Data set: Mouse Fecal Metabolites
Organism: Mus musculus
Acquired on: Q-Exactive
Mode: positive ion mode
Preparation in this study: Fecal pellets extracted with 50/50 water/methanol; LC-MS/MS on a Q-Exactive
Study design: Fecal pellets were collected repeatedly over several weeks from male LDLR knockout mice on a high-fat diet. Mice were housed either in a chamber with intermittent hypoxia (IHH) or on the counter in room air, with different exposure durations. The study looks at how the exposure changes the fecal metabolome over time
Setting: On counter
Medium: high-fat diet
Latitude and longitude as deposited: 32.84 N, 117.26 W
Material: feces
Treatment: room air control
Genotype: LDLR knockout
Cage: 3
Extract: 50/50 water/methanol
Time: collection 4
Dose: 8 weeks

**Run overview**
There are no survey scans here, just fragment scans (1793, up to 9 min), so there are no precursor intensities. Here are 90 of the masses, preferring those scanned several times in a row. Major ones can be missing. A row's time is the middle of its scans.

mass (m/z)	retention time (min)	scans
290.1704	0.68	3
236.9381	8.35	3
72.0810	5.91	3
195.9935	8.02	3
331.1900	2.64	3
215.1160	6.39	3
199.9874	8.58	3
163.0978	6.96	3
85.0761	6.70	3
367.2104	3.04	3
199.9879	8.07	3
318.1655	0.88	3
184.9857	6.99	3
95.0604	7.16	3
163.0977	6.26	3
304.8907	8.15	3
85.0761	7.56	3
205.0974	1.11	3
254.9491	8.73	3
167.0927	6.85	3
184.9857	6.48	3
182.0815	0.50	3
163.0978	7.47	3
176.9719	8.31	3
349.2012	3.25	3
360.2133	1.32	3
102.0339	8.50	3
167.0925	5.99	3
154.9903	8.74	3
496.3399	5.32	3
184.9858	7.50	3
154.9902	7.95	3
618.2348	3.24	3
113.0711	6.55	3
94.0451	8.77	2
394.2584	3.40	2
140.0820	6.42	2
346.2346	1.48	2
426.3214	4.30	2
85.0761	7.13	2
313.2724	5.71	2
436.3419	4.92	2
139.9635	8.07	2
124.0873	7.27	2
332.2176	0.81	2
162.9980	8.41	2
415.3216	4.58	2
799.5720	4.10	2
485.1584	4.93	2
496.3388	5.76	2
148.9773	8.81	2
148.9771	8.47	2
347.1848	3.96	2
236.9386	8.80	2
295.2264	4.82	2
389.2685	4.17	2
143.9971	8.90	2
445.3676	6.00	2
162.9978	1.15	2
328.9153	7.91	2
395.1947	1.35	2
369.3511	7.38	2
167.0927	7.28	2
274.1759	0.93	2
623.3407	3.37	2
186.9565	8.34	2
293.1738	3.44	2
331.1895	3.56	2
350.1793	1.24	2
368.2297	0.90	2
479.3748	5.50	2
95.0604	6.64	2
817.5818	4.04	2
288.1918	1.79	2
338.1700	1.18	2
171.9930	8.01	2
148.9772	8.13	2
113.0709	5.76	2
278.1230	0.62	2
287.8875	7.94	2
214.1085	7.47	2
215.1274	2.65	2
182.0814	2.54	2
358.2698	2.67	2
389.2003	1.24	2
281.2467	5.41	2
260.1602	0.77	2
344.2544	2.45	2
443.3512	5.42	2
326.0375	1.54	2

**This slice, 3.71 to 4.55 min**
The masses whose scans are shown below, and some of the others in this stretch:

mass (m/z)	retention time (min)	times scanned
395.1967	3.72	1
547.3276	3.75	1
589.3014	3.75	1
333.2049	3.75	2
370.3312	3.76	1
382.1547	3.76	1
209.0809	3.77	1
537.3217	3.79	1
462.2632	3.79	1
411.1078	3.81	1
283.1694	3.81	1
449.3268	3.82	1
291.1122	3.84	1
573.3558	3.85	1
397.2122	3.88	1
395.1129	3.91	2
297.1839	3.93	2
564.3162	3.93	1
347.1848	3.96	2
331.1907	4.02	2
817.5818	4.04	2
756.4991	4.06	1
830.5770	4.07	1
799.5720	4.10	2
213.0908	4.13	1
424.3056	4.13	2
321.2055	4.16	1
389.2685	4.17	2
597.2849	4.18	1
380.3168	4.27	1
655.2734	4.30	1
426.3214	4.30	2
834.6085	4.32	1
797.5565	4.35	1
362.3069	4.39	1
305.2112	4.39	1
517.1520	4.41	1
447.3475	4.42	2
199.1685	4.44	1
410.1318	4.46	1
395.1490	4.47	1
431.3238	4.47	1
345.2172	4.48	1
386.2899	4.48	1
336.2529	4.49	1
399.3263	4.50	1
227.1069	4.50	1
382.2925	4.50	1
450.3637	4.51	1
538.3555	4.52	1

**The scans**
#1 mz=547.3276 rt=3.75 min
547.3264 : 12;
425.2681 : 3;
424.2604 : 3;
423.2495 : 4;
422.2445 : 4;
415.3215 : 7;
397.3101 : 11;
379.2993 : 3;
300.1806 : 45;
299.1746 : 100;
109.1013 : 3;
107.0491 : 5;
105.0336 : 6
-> Ion C32H43N4O4+, likely [M+H]+ of C32H42N4O4; structure open. A better scan would help confirm this. (p = 0.74)

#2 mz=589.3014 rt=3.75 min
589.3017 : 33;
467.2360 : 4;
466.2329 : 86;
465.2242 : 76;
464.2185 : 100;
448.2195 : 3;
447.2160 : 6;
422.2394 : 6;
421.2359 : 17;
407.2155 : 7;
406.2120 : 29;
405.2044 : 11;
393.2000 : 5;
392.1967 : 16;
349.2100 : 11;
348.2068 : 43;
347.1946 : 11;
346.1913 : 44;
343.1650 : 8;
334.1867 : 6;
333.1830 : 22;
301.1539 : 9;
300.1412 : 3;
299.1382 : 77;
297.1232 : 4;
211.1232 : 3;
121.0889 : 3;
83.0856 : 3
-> Ion C33H41N4O6+, likely [M+H]+ of C33H40N4O6; structure open. (p = 0.86). Likely class: Tetrapyrroles and derivatives.
Candidates for C33H40N4O6 [M+H]+, with the chance of each: CC=C1C(=CC2=NC(=Cc3[nH]c(CC4NC(=O)C(CC)=C4C)c(C)c3CCC(=O)O)C(CCC(=O)O)=C2C)NC(=O)C1C (in silico) 13% | none of these 87%

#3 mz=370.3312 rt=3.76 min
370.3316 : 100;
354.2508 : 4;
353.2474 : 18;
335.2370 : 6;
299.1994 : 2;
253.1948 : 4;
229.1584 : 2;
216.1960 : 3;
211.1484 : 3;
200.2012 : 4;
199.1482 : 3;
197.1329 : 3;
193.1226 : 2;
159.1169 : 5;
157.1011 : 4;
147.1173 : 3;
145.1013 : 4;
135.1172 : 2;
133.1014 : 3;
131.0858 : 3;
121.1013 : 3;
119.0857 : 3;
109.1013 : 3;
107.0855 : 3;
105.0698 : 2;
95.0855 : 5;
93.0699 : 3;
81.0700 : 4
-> Fragments with one fitting formula: 159.1169 C12H15+, 157.1011 C12H13+, 145.1013 C11H13+, 95.0855 C7H11+, 81.0700 C6H9+.

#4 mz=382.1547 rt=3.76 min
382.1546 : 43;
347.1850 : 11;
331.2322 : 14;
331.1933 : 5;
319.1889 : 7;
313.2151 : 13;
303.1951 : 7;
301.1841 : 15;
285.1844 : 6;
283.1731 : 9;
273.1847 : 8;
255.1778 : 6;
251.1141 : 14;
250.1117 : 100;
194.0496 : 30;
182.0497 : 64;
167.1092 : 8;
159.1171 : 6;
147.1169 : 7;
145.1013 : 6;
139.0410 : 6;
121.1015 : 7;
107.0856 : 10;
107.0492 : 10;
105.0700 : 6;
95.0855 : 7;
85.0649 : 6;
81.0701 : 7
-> Precursor loses C5H8O4 to 250.1117. [M+H]+ of C16H23N5O4S; a weak lead is CSc1nc(NCC=C(C)C)c2ncn(C3OC(CO)C(O)C3O)c2n1 or something close to it. (p = 0.50).
Candidates for C16H23N5O4S [M+H]+, with the chance of each: CSc1nc(NCC=C(C)C)c2ncn(C3OC(CO)C(O)C3O)c2n1 40% | C=C(C)CCNc1nc(SC)nc2c1ncn2C1OC(CO)C(O)C1O 8% | CSc1nc2c(NCC=C(C)C)ncnc2n1C1OC(CO)C(O)C1O 5% | none of these 47%

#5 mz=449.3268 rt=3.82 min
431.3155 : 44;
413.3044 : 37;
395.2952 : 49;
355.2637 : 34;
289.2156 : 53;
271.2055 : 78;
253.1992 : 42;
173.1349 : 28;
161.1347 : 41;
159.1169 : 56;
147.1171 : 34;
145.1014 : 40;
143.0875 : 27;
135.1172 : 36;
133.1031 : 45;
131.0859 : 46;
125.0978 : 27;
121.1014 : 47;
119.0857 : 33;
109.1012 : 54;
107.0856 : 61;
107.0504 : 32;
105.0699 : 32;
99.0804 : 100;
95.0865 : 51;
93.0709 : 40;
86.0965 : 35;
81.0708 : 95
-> Precursor loses H2O to 431.3155, 2 H2O to 413.3044, 3 H2O to 395.2952. Fragments with one fitting formula: 159.1169 C12H15+, 109.1012 C8H13+, 107.0856 C8H11+, 95.0865 C7H11+, 81.0708 C6H9+.

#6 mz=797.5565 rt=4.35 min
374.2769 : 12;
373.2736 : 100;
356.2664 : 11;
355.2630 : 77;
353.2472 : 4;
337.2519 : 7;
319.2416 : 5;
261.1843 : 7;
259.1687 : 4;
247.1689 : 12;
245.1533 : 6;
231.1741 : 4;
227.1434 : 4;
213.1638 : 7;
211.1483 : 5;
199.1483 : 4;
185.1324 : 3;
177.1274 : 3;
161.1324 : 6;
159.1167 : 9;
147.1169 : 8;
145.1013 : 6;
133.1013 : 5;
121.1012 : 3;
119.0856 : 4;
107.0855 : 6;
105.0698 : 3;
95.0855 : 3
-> Fragments with one fitting formula: 161.1324 C12H17+, 159.1167 C12H15+, 147.1169 C11H15+, 145.1013 C11H13+, 107.0855 C8H11+.

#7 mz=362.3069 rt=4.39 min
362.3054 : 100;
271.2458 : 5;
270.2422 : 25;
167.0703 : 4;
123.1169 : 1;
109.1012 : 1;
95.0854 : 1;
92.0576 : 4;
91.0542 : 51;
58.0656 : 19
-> Likely C[N+](C)(CCCCCCCCCCCCCC(=O)O)Cc1ccccc1 or a close isomer (C23H40NO2, [M]+). (p = 0.76)

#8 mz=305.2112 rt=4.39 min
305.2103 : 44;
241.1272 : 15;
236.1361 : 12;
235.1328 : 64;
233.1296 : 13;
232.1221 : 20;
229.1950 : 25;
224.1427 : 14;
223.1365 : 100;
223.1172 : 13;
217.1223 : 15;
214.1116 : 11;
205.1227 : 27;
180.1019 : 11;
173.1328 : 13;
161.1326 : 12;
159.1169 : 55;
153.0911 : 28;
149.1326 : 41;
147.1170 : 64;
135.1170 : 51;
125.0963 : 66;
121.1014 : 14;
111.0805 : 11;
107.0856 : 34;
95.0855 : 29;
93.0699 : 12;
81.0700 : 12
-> Ion formula C19H29O3+; adduct and structure open. (p = 1.00)

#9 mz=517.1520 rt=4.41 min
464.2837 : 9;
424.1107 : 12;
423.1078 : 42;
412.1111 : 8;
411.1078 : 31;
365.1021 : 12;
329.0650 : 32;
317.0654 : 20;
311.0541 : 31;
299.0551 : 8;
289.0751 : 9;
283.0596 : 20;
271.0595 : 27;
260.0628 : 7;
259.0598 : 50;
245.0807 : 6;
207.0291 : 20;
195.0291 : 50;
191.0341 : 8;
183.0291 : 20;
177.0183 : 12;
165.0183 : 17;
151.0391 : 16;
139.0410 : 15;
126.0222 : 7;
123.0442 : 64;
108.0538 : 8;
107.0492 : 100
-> [M+H]+ of C29H24O9; best candidate, uncertain: O=C1c2c(O)c(Cc3ccc(O)cc3)c(O)c(Cc3ccc(O)cc3)c2OC(c2ccc(O)c(O)c2)C1O. (p = 0.67).
Candidates for C29H24O9 [M+H]+, with the chance of each: O=C1c2c(O)c(Cc3ccc(O)cc3)c(O)c(Cc3ccc(O)cc3)c2OC(c2ccc(O)c(O)c2)C1O 67% | none of these 33%

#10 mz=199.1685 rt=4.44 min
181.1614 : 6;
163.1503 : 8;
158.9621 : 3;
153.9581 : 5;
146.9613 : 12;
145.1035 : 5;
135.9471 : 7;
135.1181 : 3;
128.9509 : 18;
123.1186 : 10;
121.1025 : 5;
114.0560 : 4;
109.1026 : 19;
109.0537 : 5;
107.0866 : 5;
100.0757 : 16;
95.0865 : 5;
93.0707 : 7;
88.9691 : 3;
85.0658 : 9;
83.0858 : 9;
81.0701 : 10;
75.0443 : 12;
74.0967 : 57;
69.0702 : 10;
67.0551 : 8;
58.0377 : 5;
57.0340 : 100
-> Ion C12H23O2+, likely [M+H]+ of C12H22O2; structure open.

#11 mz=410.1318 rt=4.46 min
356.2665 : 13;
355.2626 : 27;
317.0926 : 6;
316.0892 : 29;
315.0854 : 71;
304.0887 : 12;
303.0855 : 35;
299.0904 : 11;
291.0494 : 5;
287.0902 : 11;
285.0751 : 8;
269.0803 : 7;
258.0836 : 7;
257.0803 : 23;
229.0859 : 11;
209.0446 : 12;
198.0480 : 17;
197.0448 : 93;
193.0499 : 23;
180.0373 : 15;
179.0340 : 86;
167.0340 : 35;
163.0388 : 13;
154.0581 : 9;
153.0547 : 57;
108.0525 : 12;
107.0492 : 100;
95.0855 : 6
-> Fragments with one fitting formula: 95.0855 C7H11+. Ranked ion formulas (unconfirmed): C19H19F3N3O4+ 0.42.

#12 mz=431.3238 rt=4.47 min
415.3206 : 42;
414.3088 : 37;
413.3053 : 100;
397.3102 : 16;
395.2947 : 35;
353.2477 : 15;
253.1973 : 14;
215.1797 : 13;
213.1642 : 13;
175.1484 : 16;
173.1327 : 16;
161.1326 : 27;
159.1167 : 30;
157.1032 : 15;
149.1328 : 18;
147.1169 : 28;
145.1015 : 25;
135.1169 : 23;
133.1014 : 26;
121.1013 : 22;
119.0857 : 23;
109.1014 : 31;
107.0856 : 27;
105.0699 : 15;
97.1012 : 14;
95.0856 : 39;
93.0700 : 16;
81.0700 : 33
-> Fragments with one fitting formula: 159.1167 C12H15+, 147.1169 C11H15+, 109.1014 C8H13+, 95.0856 C7H11+, 81.0700 C6H9+.

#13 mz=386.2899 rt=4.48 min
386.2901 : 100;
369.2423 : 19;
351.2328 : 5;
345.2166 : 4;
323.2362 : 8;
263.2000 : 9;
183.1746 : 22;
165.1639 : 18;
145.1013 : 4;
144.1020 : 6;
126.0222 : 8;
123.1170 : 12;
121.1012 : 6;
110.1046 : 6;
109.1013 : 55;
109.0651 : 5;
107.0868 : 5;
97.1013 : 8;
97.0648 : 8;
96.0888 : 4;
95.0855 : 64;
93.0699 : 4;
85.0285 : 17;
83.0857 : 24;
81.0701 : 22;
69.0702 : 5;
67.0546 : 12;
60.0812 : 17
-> Ion C21H40NO5+, likely [M+H]+ of C21H39NO5; structure open. (p = 0.81)

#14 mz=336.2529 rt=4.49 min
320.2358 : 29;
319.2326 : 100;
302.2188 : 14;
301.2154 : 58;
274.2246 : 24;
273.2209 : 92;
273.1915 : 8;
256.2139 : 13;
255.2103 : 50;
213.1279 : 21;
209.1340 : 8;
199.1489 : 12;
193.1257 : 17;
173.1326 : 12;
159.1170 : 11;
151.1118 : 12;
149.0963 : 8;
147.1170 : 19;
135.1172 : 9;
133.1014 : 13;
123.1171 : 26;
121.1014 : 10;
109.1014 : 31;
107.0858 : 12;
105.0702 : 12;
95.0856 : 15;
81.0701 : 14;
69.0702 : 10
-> Precursor loses H2O + NH3 to 301.2154. Ion C20H34NO3+, likely [M+NH4]+ of C20H30O3; structure open. (p = 0.99).
Candidates for C20H30O3 [M+NH4]+, with the chance of each: Isosteviol, CC12CCC3C(CCC4C(C)(C(=O)O)CCCC34C)(CC1=O)C2 45% | CC(C)C1=CC2(O)CCC3C(C)(C)CCCC34C(=O)OC24CC1 5% | none of these 50%

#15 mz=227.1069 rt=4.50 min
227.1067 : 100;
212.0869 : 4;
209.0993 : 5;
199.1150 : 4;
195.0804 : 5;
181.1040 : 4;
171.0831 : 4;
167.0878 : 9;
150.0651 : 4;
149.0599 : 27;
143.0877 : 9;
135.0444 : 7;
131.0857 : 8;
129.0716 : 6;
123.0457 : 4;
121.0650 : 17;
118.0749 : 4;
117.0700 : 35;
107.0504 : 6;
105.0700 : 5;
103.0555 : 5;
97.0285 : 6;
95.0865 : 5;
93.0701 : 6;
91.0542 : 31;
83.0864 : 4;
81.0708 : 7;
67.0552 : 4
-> Precursor loses CH4O to 195.0804, C6H6 to 149.0599. [M+H]+ of C15H14O2; best candidate, uncertain: Pinosylvin methyl ether, COc1cc(O)cc(C=Cc2ccccc2)c1. (p = 0.63).
Candidates for C15H14O2 [M+H]+, with the chance of each: Pinosylvin methyl ether, COc1cc(O)cc(C=Cc2ccccc2)c1 63% | C=C1C(OC)=CC(=O)C1C=Cc1ccccc1 4% | 5-methoxy-2-[(E)-2-phenylethenyl]phenol, COc1ccc(C=Cc2ccccc2)c(O)c1 3% | none of these 30%

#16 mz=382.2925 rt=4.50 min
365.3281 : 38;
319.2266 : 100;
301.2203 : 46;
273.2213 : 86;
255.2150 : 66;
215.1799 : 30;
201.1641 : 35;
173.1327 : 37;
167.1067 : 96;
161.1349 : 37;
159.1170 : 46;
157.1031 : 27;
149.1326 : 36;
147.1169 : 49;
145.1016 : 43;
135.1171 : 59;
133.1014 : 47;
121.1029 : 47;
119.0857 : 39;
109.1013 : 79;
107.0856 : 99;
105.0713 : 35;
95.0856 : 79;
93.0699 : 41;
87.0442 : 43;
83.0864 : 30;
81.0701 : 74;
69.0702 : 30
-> Fragments with one fitting formula: 135.1171 C10H15+, 109.1013 C8H13+, 107.0856 C8H11+, 95.0856 C7H11+, 81.0701 C6H9+. Ranked ion formulas (unconfirmed): C22H40NO4+ 0.13.

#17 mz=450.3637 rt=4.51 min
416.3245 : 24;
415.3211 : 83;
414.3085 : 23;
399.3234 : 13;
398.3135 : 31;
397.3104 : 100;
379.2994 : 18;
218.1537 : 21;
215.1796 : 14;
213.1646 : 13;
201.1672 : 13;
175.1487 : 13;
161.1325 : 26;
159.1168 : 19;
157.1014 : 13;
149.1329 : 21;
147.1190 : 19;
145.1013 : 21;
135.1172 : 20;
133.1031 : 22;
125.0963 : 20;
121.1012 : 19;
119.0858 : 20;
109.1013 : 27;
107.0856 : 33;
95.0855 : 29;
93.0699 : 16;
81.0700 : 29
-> Fragments with one fitting formula: 161.1325 C12H17+, 109.1013 C8H13+, 107.0856 C8H11+, 95.0855 C7H11+, 81.0700 C6H9+.

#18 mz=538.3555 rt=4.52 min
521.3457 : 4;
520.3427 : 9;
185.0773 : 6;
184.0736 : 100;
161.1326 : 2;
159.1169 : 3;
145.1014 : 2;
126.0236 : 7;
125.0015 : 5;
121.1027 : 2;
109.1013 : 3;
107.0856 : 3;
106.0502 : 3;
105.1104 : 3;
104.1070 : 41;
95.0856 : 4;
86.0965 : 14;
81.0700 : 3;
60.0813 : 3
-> Fragments with one fitting formula: 104.1070 C5H14NO+, 86.0965 C5H12N+.

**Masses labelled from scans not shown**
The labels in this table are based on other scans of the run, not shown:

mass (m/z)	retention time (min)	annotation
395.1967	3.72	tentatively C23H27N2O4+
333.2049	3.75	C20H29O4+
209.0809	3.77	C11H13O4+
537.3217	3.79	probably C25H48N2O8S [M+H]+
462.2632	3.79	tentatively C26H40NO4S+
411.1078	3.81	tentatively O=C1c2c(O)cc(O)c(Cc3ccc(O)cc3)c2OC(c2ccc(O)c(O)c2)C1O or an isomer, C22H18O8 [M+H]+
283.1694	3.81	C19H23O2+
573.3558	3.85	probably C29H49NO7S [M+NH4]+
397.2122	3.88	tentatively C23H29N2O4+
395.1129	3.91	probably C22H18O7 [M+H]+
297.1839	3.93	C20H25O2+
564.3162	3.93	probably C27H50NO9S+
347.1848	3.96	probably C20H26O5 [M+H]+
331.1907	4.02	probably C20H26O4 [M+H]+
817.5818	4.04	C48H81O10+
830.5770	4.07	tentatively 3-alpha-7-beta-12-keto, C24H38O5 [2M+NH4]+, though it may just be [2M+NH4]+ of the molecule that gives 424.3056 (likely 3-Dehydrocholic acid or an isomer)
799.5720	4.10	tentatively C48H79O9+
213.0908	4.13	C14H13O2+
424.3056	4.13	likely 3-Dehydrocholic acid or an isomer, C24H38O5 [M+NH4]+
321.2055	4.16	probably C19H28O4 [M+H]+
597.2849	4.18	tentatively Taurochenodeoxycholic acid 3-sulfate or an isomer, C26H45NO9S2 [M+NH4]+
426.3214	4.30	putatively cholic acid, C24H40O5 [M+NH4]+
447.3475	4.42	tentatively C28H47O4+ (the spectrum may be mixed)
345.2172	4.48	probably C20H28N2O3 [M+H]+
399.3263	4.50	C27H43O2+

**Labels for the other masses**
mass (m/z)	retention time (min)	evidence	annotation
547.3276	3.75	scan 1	probably C32H42N4O4 [M+H]+
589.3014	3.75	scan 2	probably C33H40N4O6 [M+H]+
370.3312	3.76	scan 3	unknown
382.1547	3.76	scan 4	tentatively CSc1nc(NCC=C(C)C)c2ncn(C3OC(CO)C(O)C3O)c2n1 or an isomer, C16H23N5O4S [M+H]+
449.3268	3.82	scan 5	unknown
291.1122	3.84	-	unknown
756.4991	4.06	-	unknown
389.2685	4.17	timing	probably [M+H-H2O]+ of the molecule that gives 424.3056 (likely 3-Dehydrocholic acid or an isomer)
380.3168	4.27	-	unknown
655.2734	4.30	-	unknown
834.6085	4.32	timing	probably [2M+NH4]+ of the molecule that gives 426.3214 (putatively cholic acid)
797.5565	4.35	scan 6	unknown
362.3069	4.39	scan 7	likely C[N+](C)(CCCCCCCCCCCCCC(=O)O)Cc1ccccc1 or an isomer, C23H40NO2 [M]+
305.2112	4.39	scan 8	C19H29O3+
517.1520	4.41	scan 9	tentatively O=C1c2c(O)c(Cc3ccc(O)cc3)c(O)c(Cc3ccc(O)cc3)c2OC(c2ccc(O)c(O)c2)C1O, C29H24O9 [M+H]+
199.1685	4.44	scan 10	probably C12H22O2 [M+H]+
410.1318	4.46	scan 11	unknown
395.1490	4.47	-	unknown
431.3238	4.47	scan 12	unknown
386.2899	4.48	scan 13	probably C21H39NO5 [M+H]+
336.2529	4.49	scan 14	probably C20H30O3 [M+NH4]+
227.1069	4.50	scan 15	tentatively Pinosylvin methyl ether, C15H14O2 [M+H]+
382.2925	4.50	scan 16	unknown
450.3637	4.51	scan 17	unknown
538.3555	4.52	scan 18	unknown

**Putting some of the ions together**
- At 4.13 min, 2 masses probably come from one molecule, likely 3-Dehydrocholic acid or an isomer (C24H38O5): 424.3056 [M+NH4]+ and 389.2685 [M+H-H2O]+.
- At 4.30 min, 2 masses probably come from one molecule, putatively cholic acid (C24H40O5): 426.3214 [M+NH4]+ and 834.6085 [2M+NH4]+.